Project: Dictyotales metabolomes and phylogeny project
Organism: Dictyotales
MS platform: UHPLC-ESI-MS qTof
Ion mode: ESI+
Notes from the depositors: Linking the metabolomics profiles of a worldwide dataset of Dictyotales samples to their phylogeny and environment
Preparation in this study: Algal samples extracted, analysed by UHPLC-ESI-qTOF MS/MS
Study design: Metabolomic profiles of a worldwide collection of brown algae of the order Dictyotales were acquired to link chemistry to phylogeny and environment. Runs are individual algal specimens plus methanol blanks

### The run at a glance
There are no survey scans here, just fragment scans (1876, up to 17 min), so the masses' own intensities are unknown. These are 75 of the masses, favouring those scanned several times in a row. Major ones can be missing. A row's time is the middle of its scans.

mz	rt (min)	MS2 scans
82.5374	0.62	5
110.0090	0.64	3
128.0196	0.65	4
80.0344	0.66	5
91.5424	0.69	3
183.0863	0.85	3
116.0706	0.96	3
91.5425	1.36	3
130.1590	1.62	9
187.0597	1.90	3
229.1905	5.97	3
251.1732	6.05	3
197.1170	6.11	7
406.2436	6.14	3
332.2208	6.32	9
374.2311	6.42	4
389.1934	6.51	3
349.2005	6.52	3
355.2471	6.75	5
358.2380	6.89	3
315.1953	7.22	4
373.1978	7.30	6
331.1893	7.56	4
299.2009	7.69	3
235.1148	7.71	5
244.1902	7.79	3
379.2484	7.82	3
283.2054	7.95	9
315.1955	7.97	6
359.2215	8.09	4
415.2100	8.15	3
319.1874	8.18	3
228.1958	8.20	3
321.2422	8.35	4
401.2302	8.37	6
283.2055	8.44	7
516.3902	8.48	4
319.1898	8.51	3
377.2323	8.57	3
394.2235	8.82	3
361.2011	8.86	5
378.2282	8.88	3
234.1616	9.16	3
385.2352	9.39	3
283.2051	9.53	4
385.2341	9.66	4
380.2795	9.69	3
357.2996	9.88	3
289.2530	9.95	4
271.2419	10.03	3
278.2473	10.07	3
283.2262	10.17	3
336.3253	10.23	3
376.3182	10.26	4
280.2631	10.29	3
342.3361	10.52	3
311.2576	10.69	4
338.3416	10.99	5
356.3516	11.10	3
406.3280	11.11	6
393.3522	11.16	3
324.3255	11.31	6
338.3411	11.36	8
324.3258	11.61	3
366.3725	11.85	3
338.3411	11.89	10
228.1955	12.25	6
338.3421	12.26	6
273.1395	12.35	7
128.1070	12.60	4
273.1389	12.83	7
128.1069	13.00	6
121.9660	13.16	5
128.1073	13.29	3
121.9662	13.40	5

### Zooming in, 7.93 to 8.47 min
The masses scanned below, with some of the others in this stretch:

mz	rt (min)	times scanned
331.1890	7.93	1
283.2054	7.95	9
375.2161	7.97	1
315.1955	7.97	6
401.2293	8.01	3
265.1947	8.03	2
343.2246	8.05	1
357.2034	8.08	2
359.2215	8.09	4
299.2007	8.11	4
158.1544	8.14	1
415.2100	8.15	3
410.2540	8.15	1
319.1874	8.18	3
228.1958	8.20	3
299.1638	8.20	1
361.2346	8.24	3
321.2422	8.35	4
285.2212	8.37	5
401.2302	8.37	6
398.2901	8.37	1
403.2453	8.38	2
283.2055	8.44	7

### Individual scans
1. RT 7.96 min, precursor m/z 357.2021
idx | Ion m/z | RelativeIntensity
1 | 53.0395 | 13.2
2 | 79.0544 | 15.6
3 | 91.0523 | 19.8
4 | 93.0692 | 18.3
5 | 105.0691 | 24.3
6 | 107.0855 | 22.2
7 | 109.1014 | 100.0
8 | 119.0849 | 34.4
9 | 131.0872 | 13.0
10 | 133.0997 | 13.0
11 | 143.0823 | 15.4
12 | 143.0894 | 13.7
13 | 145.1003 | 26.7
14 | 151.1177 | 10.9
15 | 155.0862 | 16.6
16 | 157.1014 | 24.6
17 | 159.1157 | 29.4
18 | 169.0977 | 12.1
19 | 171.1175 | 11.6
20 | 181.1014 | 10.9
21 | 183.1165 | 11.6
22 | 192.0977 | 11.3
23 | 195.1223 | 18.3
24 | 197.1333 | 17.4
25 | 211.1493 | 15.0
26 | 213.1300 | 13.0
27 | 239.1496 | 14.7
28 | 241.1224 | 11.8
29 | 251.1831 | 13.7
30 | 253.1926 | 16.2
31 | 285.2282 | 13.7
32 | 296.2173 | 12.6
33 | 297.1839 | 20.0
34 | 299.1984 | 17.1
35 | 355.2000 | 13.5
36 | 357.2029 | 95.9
Ion C20H30NaO4+, likely [M+Na]+ of C20H30O4; structure open.
Peak assignments: m/z 299.1984 C18H28NaO2+ (C2H2O2 lost) | m/z 211.1493 C16H19+ | m/z 197.1333 C15H17+ | m/z 183.1165 C14H15+ | m/z 181.1014 C14H13+ | m/z 171.1175 C13H15+ (C7H15NaO4 lost) | m/z 157.1014 C12H13+ | m/z 155.0862 C12H11+ | m/z 145.1003 C11H13+ | m/z 119.0849 C9H11+ | m/z 109.1014 C8H13+ | m/z 107.0855 C8H11+ | m/z 105.0691 C8H9+ | m/z 93.0692 C7H9+ | m/z 79.0544 C6H7+ | m/z 53.0395 C4H5+

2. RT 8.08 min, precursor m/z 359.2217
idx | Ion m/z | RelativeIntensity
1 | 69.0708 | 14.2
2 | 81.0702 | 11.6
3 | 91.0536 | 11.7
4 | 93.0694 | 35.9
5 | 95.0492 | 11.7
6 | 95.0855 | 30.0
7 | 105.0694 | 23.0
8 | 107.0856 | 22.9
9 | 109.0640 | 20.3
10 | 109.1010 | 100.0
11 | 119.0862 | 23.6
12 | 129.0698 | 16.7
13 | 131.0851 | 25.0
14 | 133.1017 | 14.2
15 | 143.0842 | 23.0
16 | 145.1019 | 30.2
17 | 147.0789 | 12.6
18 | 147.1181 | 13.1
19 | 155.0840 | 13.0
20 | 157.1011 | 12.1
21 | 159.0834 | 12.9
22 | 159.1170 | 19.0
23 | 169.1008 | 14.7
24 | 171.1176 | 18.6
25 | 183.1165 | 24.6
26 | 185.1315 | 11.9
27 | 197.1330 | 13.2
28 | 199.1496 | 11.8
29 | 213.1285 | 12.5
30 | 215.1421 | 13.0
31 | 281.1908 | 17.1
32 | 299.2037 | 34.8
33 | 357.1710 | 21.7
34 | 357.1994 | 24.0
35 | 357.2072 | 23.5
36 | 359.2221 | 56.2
Composition C22H31O4+; not identified further.
Peak assignments: m/z 359.2221 precursor | m/z 281.1908 C20H25O+ (C2H6O3 lost) | m/z 215.1421 C15H19O+ (C7H12O3 lost) | m/z 213.1285 C15H17O+ (C7H14O3 lost) | m/z 197.1330 C15H17+ (C7H14O4 lost) | m/z 185.1315 C14H17+ (C8H14O4 lost) | m/z 183.1165 C14H15+ (C8H16O4 lost) | m/z 171.1176 C13H15+ (C9H16O4 lost) | m/z 169.1008 C13H13+ (C9H18O4 lost) | m/z 159.1170 C12H15+ | m/z 157.1011 C12H13+ | m/z 145.1019 C11H13+ | m/z 133.1017 C10H13+ | m/z 131.0851 C10H11+ | m/z 129.0698 C10H9+ | m/z 119.0862 C9H11+ | m/z 109.1010 C8H13+ | m/z 109.0640 C7H9O+ | m/z 107.0856 C8H11+ | m/z 105.0694 C8H9+ | m/z 95.0855 C7H11+ | m/z 95.0492 C6H7O+ | m/z 93.0694 C7H9+ | m/z 91.0536 C7H7+ | m/z 81.0702 C6H9+ | m/z 69.0708 C5H9+

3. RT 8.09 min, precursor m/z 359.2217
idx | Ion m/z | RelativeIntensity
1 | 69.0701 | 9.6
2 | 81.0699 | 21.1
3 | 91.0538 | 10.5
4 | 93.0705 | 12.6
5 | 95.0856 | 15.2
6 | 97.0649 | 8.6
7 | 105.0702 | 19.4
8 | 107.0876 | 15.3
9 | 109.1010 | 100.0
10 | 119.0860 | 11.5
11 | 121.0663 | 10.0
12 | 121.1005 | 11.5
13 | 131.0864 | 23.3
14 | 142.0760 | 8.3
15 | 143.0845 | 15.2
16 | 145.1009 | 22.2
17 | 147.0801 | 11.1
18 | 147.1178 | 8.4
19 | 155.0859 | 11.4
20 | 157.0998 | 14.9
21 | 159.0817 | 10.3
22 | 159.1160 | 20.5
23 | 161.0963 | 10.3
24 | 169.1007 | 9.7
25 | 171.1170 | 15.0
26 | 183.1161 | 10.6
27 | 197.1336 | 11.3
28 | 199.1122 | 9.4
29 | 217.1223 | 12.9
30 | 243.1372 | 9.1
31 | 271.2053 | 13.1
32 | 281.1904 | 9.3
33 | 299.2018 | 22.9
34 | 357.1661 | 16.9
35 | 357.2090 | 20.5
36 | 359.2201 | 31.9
Composition C22H31O4+; not identified further.
Peak assignments: m/z 359.2201 precursor | m/z 299.2018 C20H27O2+ (C2H4O2 lost) | m/z 281.1904 C20H25O+ (C2H6O3 lost) | m/z 271.2053 C19H27O+ (C3H4O3 lost) | m/z 243.1372 C16H19O2+ (C6H12O2 lost) | m/z 217.1223 C14H17O2+ (C8H14O2 lost) | m/z 199.1122 C14H15O+ (C8H16O3 lost) | m/z 183.1161 C14H15+ (C8H16O4 lost) | m/z 171.1170 C13H15+ (C9H16O4 lost) | m/z 169.1007 C13H13+ (C9H18O4 lost) | m/z 161.0963 C11H13O+ (C11H18O3 lost) | m/z 159.1160 C12H15+ | m/z 155.0859 C12H11+ | m/z 147.0801 C10H11O+ | m/z 145.1009 C11H13+ | m/z 131.0864 C10H11+ | m/z 121.1005 C9H13+ | m/z 119.0860 C9H11+ | m/z 109.1010 C8H13+ | m/z 105.0702 C8H9+ | m/z 97.0649 C6H9O+ | m/z 95.0856 C7H11+ | m/z 93.0705 C7H9+ | m/z 91.0538 C7H7+ | m/z 81.0699 C6H9+ | m/z 69.0701 C5H9+

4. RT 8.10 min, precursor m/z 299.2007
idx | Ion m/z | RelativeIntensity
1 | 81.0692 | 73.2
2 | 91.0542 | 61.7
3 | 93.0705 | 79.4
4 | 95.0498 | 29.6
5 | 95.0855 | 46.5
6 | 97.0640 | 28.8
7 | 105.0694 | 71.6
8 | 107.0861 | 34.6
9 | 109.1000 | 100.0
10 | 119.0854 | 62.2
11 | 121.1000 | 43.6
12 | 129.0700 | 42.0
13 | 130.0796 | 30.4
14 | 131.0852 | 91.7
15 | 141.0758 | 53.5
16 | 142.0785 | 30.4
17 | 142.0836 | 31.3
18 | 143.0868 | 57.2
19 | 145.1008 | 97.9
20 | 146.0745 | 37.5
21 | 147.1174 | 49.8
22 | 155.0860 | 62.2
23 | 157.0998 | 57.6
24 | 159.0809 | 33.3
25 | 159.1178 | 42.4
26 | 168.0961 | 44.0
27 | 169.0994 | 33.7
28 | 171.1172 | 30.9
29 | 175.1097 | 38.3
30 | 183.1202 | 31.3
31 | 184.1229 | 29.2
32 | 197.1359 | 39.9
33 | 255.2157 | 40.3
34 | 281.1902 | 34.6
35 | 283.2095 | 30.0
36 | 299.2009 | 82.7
Elutes with scan 1, and the two masses fit one molecule, C20H30O4, as [M+Na]+ there and [M+H-2H2O]+ here. So this ion is probably C20H27O2+.
Peak assignments: m/z 299.2009 precursor | m/z 281.1902 C20H25O+ (H2O lost) | m/z 171.1172 C13H15+ (C7H12O2 lost) | m/z 159.1178 C12H15+ (C8H12O2 lost) | m/z 159.0809 C11H11O+ (C9H16O lost) | m/z 155.0860 C12H11+ (C8H16O2 lost) | m/z 147.1174 C11H15+ (C9H12O2 lost) | m/z 145.1008 C11H13+ (C9H14O2 lost) | m/z 142.0785 C11H10+• | m/z 131.0852 C10H11+ (C10H16O2 lost) | m/z 129.0700 C10H9+ (C10H18O2 lost) | m/z 119.0854 C9H11+ (C11H16O2 lost) | m/z 107.0861 C8H11+ (C12H16O2 lost) | m/z 105.0694 C8H9+ (C12H18O2 lost) | m/z 97.0640 C6H9O+ | m/z 95.0855 C7H11+ | m/z 95.0498 C6H7O+ | m/z 93.0705 C7H9+ | m/z 91.0542 C7H7+ | m/z 81.0692 C6H9+

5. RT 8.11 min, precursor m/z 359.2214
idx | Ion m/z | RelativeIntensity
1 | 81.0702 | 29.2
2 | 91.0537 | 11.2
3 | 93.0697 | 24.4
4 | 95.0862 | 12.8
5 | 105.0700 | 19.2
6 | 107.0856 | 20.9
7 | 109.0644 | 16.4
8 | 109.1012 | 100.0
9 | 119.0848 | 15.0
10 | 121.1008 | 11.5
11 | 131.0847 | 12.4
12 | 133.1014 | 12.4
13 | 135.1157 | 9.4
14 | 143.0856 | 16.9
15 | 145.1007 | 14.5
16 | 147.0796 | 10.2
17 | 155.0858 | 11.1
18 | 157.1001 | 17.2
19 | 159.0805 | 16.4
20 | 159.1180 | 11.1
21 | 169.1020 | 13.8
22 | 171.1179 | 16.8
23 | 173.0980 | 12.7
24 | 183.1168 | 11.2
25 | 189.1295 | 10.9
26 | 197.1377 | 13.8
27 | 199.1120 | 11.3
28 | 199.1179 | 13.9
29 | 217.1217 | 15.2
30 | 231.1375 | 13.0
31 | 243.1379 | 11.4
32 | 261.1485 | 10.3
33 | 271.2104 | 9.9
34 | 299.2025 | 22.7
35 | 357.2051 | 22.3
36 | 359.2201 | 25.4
Composition C22H31O4+; not identified further.
Peak assignments: m/z 359.2201 precursor | m/z 261.1485 C16H21O3+ (C6H10O lost) | m/z 243.1379 C16H19O2+ (C6H12O2 lost) | m/z 231.1375 C15H19O2+ (C7H12O2 lost) | m/z 217.1217 C14H17O2+ (C8H14O2 lost) | m/z 199.1120 C14H15O+ (C8H16O3 lost) | m/z 183.1168 C14H15+ (C8H16O4 lost) | m/z 169.1020 C13H13+ (C9H18O4 lost) | m/z 159.0805 C11H11O+ | m/z 155.0858 C12H11+ | m/z 147.0796 C10H11O+ | m/z 145.1007 C11H13+ | m/z 143.0856 C11H11+ | m/z 133.1014 C10H13+ | m/z 131.0847 C10H11+ | m/z 121.1008 C9H13+ | m/z 119.0848 C9H11+ | m/z 109.1012 C8H13+ | m/z 109.0644 C7H9O+ | m/z 107.0856 C8H11+ | m/z 105.0700 C8H9+ | m/z 95.0862 C7H11+ | m/z 93.0697 C7H9+ | m/z 91.0537 C7H7+ | m/z 81.0702 C6H9+

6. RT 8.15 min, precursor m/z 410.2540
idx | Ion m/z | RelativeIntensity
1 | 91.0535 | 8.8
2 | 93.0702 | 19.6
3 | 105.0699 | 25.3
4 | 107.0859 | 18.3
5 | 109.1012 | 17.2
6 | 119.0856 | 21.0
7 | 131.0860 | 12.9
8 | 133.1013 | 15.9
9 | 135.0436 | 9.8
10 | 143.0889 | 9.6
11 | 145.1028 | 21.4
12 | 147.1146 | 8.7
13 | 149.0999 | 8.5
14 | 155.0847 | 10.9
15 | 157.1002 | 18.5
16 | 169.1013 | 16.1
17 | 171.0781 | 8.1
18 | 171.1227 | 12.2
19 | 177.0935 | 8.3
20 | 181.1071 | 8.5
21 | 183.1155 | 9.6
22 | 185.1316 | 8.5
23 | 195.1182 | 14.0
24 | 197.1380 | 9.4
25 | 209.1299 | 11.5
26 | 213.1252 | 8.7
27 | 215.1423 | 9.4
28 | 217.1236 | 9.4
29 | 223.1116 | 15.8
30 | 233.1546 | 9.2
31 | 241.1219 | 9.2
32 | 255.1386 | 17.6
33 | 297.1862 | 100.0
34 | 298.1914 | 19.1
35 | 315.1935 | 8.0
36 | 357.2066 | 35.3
Ion C22H36NO6+, likely [M+NH4]+ of C22H32O6; structure open.
Peak assignments: m/z 357.2066 C22H29O4+ (2 H2O + NH3 lost) | m/z 297.1862 C20H25O2+ | m/z 233.1546 C15H21O2+ (C7H15NO4 lost) | m/z 223.1116 C16H15O+ | m/z 215.1423 C15H19O+ (C7H17NO5 lost) | m/z 185.1316 C14H17+ | m/z 181.1071 C7H17O5+ | m/z 169.1013 C13H13+ | m/z 157.1002 C12H13+ | m/z 155.0847 C12H11+ | m/z 135.0436 C8H7O2+ | m/z 133.1013 C10H13+ | m/z 131.0860 C10H11+ | m/z 119.0856 C9H11+ | m/z 109.1012 C8H13+ | m/z 107.0859 C8H11+ | m/z 105.0699 C8H9+ | m/z 93.0702 C7H9+ | m/z 91.0535 C7H7+

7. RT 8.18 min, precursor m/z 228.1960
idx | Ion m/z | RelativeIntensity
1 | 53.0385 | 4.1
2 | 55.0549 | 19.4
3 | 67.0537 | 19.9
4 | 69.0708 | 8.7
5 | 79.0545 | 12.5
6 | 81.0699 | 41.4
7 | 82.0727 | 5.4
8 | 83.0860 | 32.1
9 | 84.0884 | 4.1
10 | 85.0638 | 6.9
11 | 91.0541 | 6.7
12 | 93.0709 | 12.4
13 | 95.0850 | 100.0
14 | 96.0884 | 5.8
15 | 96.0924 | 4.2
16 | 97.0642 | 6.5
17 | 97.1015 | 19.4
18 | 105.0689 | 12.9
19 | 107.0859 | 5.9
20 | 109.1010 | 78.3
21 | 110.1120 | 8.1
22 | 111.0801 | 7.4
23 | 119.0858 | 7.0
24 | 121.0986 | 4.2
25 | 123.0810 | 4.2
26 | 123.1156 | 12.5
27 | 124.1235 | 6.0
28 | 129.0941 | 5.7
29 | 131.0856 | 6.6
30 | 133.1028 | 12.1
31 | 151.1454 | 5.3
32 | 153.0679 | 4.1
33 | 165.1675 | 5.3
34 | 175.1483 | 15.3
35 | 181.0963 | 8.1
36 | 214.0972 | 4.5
Composition C13H26NO2+; not identified further.
Peak assignments: m/z 175.1483 C13H19+ (2 H2O + NH3 lost) | m/z 123.0810 C8H11O+ | m/z 119.0858 C9H11+ | m/z 111.0801 C7H11O+ (C6H15NO lost) | m/z 109.1010 C8H13+ (C5H13NO2 lost) | m/z 107.0859 C8H11+ | m/z 105.0689 C8H9+ | m/z 97.1015 C7H13+ (C6H13NO2 lost) | m/z 97.0642 C6H9O+ (C7H17NO lost) | m/z 95.0850 C7H11+ (C6H15NO2 lost) | m/z 91.0541 C7H7+ | m/z 85.0638 C5H9O+ (C8H17NO lost) | m/z 83.0860 C6H11+ (C7H15NO2 lost) | m/z 81.0699 C6H9+ (C7H17NO2 lost) | m/z 79.0545 C6H7+ | m/z 69.0708 C5H9+ (C8H17NO2 lost) | m/z 67.0537 C5H7+ (C8H19NO2 lost) | m/z 55.0549 C4H7+ (C9H19NO2 lost) | m/z 53.0385 C4H5+ (C9H21NO2 lost)

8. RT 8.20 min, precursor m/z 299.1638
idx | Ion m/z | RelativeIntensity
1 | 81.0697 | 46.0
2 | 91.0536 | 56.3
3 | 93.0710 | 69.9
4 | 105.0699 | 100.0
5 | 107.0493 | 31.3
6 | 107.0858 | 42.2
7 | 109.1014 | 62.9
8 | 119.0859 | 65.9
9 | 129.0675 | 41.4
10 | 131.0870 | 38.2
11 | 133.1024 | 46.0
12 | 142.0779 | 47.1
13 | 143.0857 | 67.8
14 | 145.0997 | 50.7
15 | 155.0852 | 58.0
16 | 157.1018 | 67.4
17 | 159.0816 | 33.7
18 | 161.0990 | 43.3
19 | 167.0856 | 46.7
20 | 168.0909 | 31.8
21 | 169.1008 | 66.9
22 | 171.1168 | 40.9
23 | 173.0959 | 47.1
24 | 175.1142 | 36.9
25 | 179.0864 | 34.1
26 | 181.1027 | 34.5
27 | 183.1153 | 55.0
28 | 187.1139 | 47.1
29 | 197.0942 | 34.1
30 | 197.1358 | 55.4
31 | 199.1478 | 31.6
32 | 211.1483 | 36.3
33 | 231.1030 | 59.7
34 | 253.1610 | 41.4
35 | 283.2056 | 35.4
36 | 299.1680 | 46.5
Composition C19H23O3+; not identified further.
Peak assignments: m/z 211.1483 C16H19+ (C3H4O3 lost) | m/z 199.1478 C15H19+ (C4H4O3 lost) | m/z 179.0864 C14H11+ (C5H12O3 lost) | m/z 173.0959 C12H13O+ (C7H10O2 lost) | m/z 171.1168 C13H15+ (C6H8O3 lost) | m/z 169.1008 C13H13+ (C6H10O3 lost) | m/z 167.0856 C13H11+ (C6H12O3 lost) | m/z 157.1018 C12H13+ (C7H10O3 lost) | m/z 155.0852 C12H11+ (C7H12O3 lost) | m/z 143.0857 C11H11+ (C8H12O3 lost) | m/z 142.0779 C11H10+• | m/z 119.0859 C9H11+ (C10H12O3 lost) | m/z 109.1014 C8H13+ (C11H10O3 lost) | m/z 107.0858 C8H11+ (C11H12O3 lost) | m/z 107.0493 C7H7O+ (C12H16O2 lost) | m/z 105.0699 C8H9+ (C11H14O3 lost) | m/z 91.0536 C7H7+ | m/z 81.0697 C6H9+

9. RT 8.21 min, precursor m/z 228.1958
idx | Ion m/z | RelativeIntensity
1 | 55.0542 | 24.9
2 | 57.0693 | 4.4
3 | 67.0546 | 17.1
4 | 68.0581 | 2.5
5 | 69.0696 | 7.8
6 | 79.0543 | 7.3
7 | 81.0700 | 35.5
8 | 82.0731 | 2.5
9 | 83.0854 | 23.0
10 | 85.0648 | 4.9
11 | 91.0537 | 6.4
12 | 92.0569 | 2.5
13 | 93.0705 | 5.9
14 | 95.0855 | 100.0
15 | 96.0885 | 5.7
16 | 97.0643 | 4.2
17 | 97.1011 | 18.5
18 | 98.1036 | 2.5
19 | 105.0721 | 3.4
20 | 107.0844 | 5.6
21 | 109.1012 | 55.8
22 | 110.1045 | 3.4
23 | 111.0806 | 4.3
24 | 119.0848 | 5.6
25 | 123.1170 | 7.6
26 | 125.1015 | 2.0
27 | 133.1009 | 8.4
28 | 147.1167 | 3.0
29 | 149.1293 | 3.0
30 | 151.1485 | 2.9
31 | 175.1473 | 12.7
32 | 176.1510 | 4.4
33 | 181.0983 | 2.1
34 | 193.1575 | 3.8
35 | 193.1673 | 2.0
Composition C13H26NO2+; not identified further.
Peak assignments: m/z 175.1473 C13H19+ (2 H2O + NH3 lost) | m/z 133.1009 C10H13+ | m/z 123.1170 C9H15+ (C4H11NO2 lost) | m/z 119.0848 C9H11+ | m/z 111.0806 C7H11O+ (C6H15NO lost) | m/z 109.1012 C8H13+ (C5H13NO2 lost) | m/z 97.1011 C7H13+ (C6H13NO2 lost) | m/z 97.0643 C6H9O+ (C7H17NO lost) | m/z 95.0855 C7H11+ (C6H15NO2 lost) | m/z 93.0705 C7H9+ | m/z 91.0537 C7H7+ | m/z 85.0648 C5H9O+ (C8H17NO lost) | m/z 83.0854 C6H11+ (C7H15NO2 lost) | m/z 81.0700 C6H9+ (C7H17NO2 lost) | m/z 79.0543 C6H7+ | m/z 69.0696 C5H9+ (C8H17NO2 lost) | m/z 67.0546 C5H7+ (C8H19NO2 lost) | m/z 57.0693 C4H9+ (C9H17NO2 lost) | m/z 55.0542 C4H7+ (C9H19NO2 lost)

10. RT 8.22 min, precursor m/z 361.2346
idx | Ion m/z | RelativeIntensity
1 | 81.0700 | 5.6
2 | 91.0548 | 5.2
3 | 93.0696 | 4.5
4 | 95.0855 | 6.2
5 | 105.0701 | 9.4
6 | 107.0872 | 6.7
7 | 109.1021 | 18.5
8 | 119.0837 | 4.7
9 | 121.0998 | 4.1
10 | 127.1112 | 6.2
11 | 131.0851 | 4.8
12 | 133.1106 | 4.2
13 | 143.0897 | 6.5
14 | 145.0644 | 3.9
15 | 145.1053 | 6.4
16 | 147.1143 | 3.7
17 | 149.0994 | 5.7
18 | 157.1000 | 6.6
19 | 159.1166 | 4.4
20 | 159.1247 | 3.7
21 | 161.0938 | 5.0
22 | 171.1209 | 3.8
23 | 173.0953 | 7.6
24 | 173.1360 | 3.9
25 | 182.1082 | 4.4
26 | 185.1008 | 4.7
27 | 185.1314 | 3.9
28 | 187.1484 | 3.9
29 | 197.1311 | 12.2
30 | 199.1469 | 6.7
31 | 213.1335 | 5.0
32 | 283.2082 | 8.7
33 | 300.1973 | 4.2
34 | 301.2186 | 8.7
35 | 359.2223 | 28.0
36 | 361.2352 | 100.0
Ion formula probably C20H34NaO4+.

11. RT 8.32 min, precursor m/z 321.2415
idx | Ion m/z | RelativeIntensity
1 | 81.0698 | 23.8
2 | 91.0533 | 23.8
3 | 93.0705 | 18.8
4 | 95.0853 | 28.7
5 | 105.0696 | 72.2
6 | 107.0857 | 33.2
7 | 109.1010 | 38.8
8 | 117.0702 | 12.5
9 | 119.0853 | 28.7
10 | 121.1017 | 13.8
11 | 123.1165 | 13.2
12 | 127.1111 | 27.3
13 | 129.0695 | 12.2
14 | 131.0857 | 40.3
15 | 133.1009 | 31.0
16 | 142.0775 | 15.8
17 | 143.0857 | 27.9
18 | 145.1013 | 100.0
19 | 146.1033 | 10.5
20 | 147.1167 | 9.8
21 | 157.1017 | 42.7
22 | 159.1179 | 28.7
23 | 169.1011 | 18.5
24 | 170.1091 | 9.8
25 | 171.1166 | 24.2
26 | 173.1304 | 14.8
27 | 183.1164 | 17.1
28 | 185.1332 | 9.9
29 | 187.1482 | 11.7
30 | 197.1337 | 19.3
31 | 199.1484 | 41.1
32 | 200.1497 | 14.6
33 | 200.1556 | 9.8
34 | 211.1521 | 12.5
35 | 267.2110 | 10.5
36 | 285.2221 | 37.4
Composition C20H33O3+; not identified further.
Peak assignments: m/z 285.2221 C20H29O+ (2 H2O lost) | m/z 267.2110 C20H27+ (3 H2O lost) | m/z 187.1482 C14H19+ (C6H14O3 lost) | m/z 171.1166 C13H15+ | m/z 169.1011 C13H13+ | m/z 157.1017 C12H13+ | m/z 147.1167 C11H15+ (C9H18O3 lost) | m/z 145.1013 C11H13+ (C9H20O3 lost) | m/z 143.0857 C11H11+ | m/z 142.0775 C11H10+• | m/z 133.1009 C10H13+ (C10H20O3 lost) | m/z 131.0857 C10H11+ (C10H22O3 lost) | m/z 129.0695 C10H9+ | m/z 127.1111 C8H15O+ (C12H18O2 lost) | m/z 123.1165 C9H15+ (C11H18O3 lost) | m/z 121.1017 C9H13+ | m/z 119.0853 C9H11+ | m/z 117.0702 C9H9+ | m/z 109.1010 C8H13+ | m/z 107.0857 C8H11+ | m/z 105.0696 C8H9+ | m/z 95.0853 C7H11+ | m/z 93.0705 C7H9+ | m/z 91.0533 C7H7+ | m/z 81.0698 C6H9+

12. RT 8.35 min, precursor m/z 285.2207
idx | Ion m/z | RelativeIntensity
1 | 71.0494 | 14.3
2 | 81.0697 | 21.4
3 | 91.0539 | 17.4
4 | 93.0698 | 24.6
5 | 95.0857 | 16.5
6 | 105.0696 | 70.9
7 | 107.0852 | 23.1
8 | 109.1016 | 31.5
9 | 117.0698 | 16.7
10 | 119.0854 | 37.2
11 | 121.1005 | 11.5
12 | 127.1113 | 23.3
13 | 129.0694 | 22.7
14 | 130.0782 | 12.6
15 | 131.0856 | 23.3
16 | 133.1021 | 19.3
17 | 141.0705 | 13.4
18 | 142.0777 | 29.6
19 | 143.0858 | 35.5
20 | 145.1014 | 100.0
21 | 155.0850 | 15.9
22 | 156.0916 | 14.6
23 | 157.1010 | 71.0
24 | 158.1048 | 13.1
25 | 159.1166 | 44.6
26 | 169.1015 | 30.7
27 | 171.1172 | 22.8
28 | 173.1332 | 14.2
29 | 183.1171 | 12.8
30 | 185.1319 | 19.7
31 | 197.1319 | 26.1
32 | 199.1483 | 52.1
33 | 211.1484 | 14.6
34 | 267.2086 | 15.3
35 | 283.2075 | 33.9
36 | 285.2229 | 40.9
Composition C20H29O+; not identified further.
Peak assignments: m/z 285.2229 precursor | m/z 211.1484 C16H19+ (C4H10O lost) | m/z 199.1483 C15H19+ (C5H10O lost) | m/z 197.1319 C15H17+ (C5H12O lost) | m/z 185.1319 C14H17+ (C6H12O lost) | m/z 183.1171 C14H15+ (C6H14O lost) | m/z 173.1332 C13H17+ (C7H12O lost) | m/z 171.1172 C13H15+ (C7H14O lost) | m/z 169.1015 C13H13+ (C7H16O lost) | m/z 159.1166 C12H15+ (C8H14O lost) | m/z 157.1010 C12H13+ (C8H16O lost) | m/z 155.0850 C12H11+ (C8H18O lost) | m/z 145.1014 C11H13+ (C9H16O lost) | m/z 143.0858 C11H11+ (C9H18O lost) | m/z 142.0777 C11H10+• | m/z 141.0705 C11H9+ (C9H20O lost) | m/z 133.1021 C10H13+ (C10H16O lost) | m/z 131.0856 C10H11+ (C10H18O lost) | m/z 130.0782 C10H10+• | m/z 129.0694 C10H9+ (C10H20O lost) | m/z 127.1113 C8H15O+ (C12H14 lost) | m/z 121.1005 C9H13+ (C11H16O lost) | m/z 119.0854 C9H11+ (C11H18O lost) | m/z 117.0698 C9H9+ (C11H20O lost) | m/z 109.1016 C8H13+ (C12H16O lost) | m/z 107.0852 C8H11+ (C12H18O lost) | m/z 105.0696 C8H9+ (C12H20O lost) | m/z 95.0857 C7H11+ (C13H18O lost) | m/z 93.0698 C7H9+ (C13H20O lost) | m/z 91.0539 C7H7+ (C13H22O lost) | m/z 81.0697 C6H9+ | m/z 71.0494 C4H7O+

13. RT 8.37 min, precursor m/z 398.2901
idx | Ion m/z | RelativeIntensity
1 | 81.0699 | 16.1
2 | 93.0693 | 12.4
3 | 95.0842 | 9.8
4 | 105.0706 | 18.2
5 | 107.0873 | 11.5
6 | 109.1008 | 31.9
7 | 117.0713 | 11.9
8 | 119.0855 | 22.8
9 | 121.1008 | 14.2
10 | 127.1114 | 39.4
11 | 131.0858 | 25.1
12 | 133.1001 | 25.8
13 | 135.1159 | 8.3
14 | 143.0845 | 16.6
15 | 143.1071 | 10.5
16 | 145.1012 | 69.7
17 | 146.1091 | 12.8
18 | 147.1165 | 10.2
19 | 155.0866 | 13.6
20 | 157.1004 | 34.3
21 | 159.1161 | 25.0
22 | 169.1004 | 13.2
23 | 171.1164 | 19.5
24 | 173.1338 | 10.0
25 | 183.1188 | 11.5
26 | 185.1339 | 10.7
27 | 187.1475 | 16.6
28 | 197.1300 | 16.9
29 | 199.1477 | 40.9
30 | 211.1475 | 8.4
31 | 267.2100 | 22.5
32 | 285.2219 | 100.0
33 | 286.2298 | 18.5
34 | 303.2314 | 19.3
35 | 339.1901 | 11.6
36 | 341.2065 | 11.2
Ion C22H40NO5+, likely [M+NH4]+ of C22H36O5; structure open.
Peak assignments: m/z 303.2314 C20H31O2+ | m/z 286.2298 C20H30O+• | m/z 285.2219 C20H29O+ | m/z 267.2100 C20H27+ | m/z 211.1475 C16H19+ | m/z 199.1477 C15H19+ | m/z 187.1475 C14H19+ | m/z 171.1164 C13H15+ | m/z 169.1004 C13H13+ | m/z 159.1161 C12H15+ | m/z 157.1004 C12H13+ | m/z 147.1165 C11H15+ | m/z 146.1091 C11H14+• | m/z 145.1012 C11H13+ | m/z 143.1071 C8H15O2+ | m/z 135.1159 C10H15+ | m/z 131.0858 C10H11+ | m/z 127.1114 C8H15O+ | m/z 121.1008 C9H13+ | m/z 119.0855 C9H11+ | m/z 109.1008 C8H13+ | m/z 105.0706 C8H9+ | m/z 93.0693 C7H9+ | m/z 81.0699 C6H9+
Chance of each structure for C22H36O5 [M+NH4]+: C=C1CCC(C(C)CCC(O)C(C)(C)O)C(OC(C)=O)C2C1C=CC2(C)O: 0.26 | none of these: 0.74

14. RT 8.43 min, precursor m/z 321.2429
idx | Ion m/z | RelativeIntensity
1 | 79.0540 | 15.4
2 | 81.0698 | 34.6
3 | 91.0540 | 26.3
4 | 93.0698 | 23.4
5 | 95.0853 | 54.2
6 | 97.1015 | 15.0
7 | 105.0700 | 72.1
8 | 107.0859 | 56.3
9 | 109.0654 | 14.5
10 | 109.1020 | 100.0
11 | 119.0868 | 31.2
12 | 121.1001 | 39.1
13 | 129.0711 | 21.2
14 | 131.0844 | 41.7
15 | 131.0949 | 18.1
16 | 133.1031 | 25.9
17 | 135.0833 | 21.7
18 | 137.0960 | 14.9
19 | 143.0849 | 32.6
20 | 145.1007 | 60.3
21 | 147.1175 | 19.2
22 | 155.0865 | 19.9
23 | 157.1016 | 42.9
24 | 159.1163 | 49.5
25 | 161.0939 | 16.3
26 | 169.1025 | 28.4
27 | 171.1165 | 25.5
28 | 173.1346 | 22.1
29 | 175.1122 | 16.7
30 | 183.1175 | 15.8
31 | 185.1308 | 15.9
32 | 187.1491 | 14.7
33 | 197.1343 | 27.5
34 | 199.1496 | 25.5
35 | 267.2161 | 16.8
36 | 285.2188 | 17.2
Composition C20H33O3+; not identified further.
Peak assignments: m/z 187.1491 C14H19+ (C6H14O3 lost) | m/z 175.1122 C12H15O+ (C8H18O2 lost) | m/z 171.1165 C13H15+ | m/z 159.1163 C12H15+ (C8H18O3 lost) | m/z 157.1016 C12H13+ | m/z 155.0865 C12H11+ | m/z 147.1175 C11H15+ (C9H18O3 lost) | m/z 145.1007 C11H13+ (C9H20O3 lost) | m/z 143.0849 C11H11+ | m/z 137.0960 C9H13O+ (C11H20O2 lost) | m/z 109.1020 C8H13+ | m/z 109.0654 C7H9O+ | m/z 107.0859 C8H11+ | m/z 105.0700 C8H9+ | m/z 97.1015 C7H13+ | m/z 95.0853 C7H11+ | m/z 93.0698 C7H9+ | m/z 91.0540 C7H7+ | m/z 81.0698 C6H9+ | m/z 79.0540 C6H7+

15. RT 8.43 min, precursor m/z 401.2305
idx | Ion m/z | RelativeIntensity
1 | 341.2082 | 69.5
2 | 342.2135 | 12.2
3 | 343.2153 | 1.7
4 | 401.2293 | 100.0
Ion C22H34NaO5+, likely [M+Na]+ of C22H34O5; structure open.
Peak assignments: m/z 341.2082 C20H30NaO3+ (C2H4O2 lost)

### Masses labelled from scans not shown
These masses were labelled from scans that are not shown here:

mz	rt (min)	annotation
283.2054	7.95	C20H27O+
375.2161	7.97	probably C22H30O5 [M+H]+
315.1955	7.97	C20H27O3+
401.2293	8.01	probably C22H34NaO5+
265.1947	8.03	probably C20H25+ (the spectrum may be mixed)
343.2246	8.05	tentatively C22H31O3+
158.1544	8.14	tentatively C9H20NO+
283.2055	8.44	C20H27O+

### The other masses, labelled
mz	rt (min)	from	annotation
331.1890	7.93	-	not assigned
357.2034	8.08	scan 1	probably C20H30O4 [M+Na]+
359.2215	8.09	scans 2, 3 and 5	C22H31O4+
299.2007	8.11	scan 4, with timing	probably [M+H-2H2O]+ of the molecule that gives 357.2034 (C20H30O4)
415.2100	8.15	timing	probably [M+Na]+ of the molecule that gives 410.2540 (C22H32O6)
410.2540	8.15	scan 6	probably C22H32O6 [M+NH4]+
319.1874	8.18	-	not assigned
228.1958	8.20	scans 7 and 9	C13H26NO2+
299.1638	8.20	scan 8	C19H23O3+
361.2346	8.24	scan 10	tentatively C20H34NaO4+
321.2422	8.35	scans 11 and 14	C20H33O3+
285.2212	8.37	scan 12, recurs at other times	C20H29O+ (perhaps background, or a peak's tail)
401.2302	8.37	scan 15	probably C22H34O5 [M+Na]+
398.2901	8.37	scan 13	probably C22H36O5 [M+NH4]+
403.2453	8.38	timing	probably [M+Na]+ of the molecule that gives 398.2901 (C22H36O5)

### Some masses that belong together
- At 8.08 min, 2 masses probably come from one molecule, C20H30O4: 357.2034 [M+Na]+ and 299.2007 [M+H-2H2O]+.
- At 8.15 min, 2 masses probably come from one molecule, C22H32O6: 410.2540 [M+NH4]+ and 415.2100 [M+Na]+.
- At 8.37 min, 2 masses probably come from one molecule, C22H36O5: 398.2901 [M+NH4]+ and 403.2453 [M+Na]+.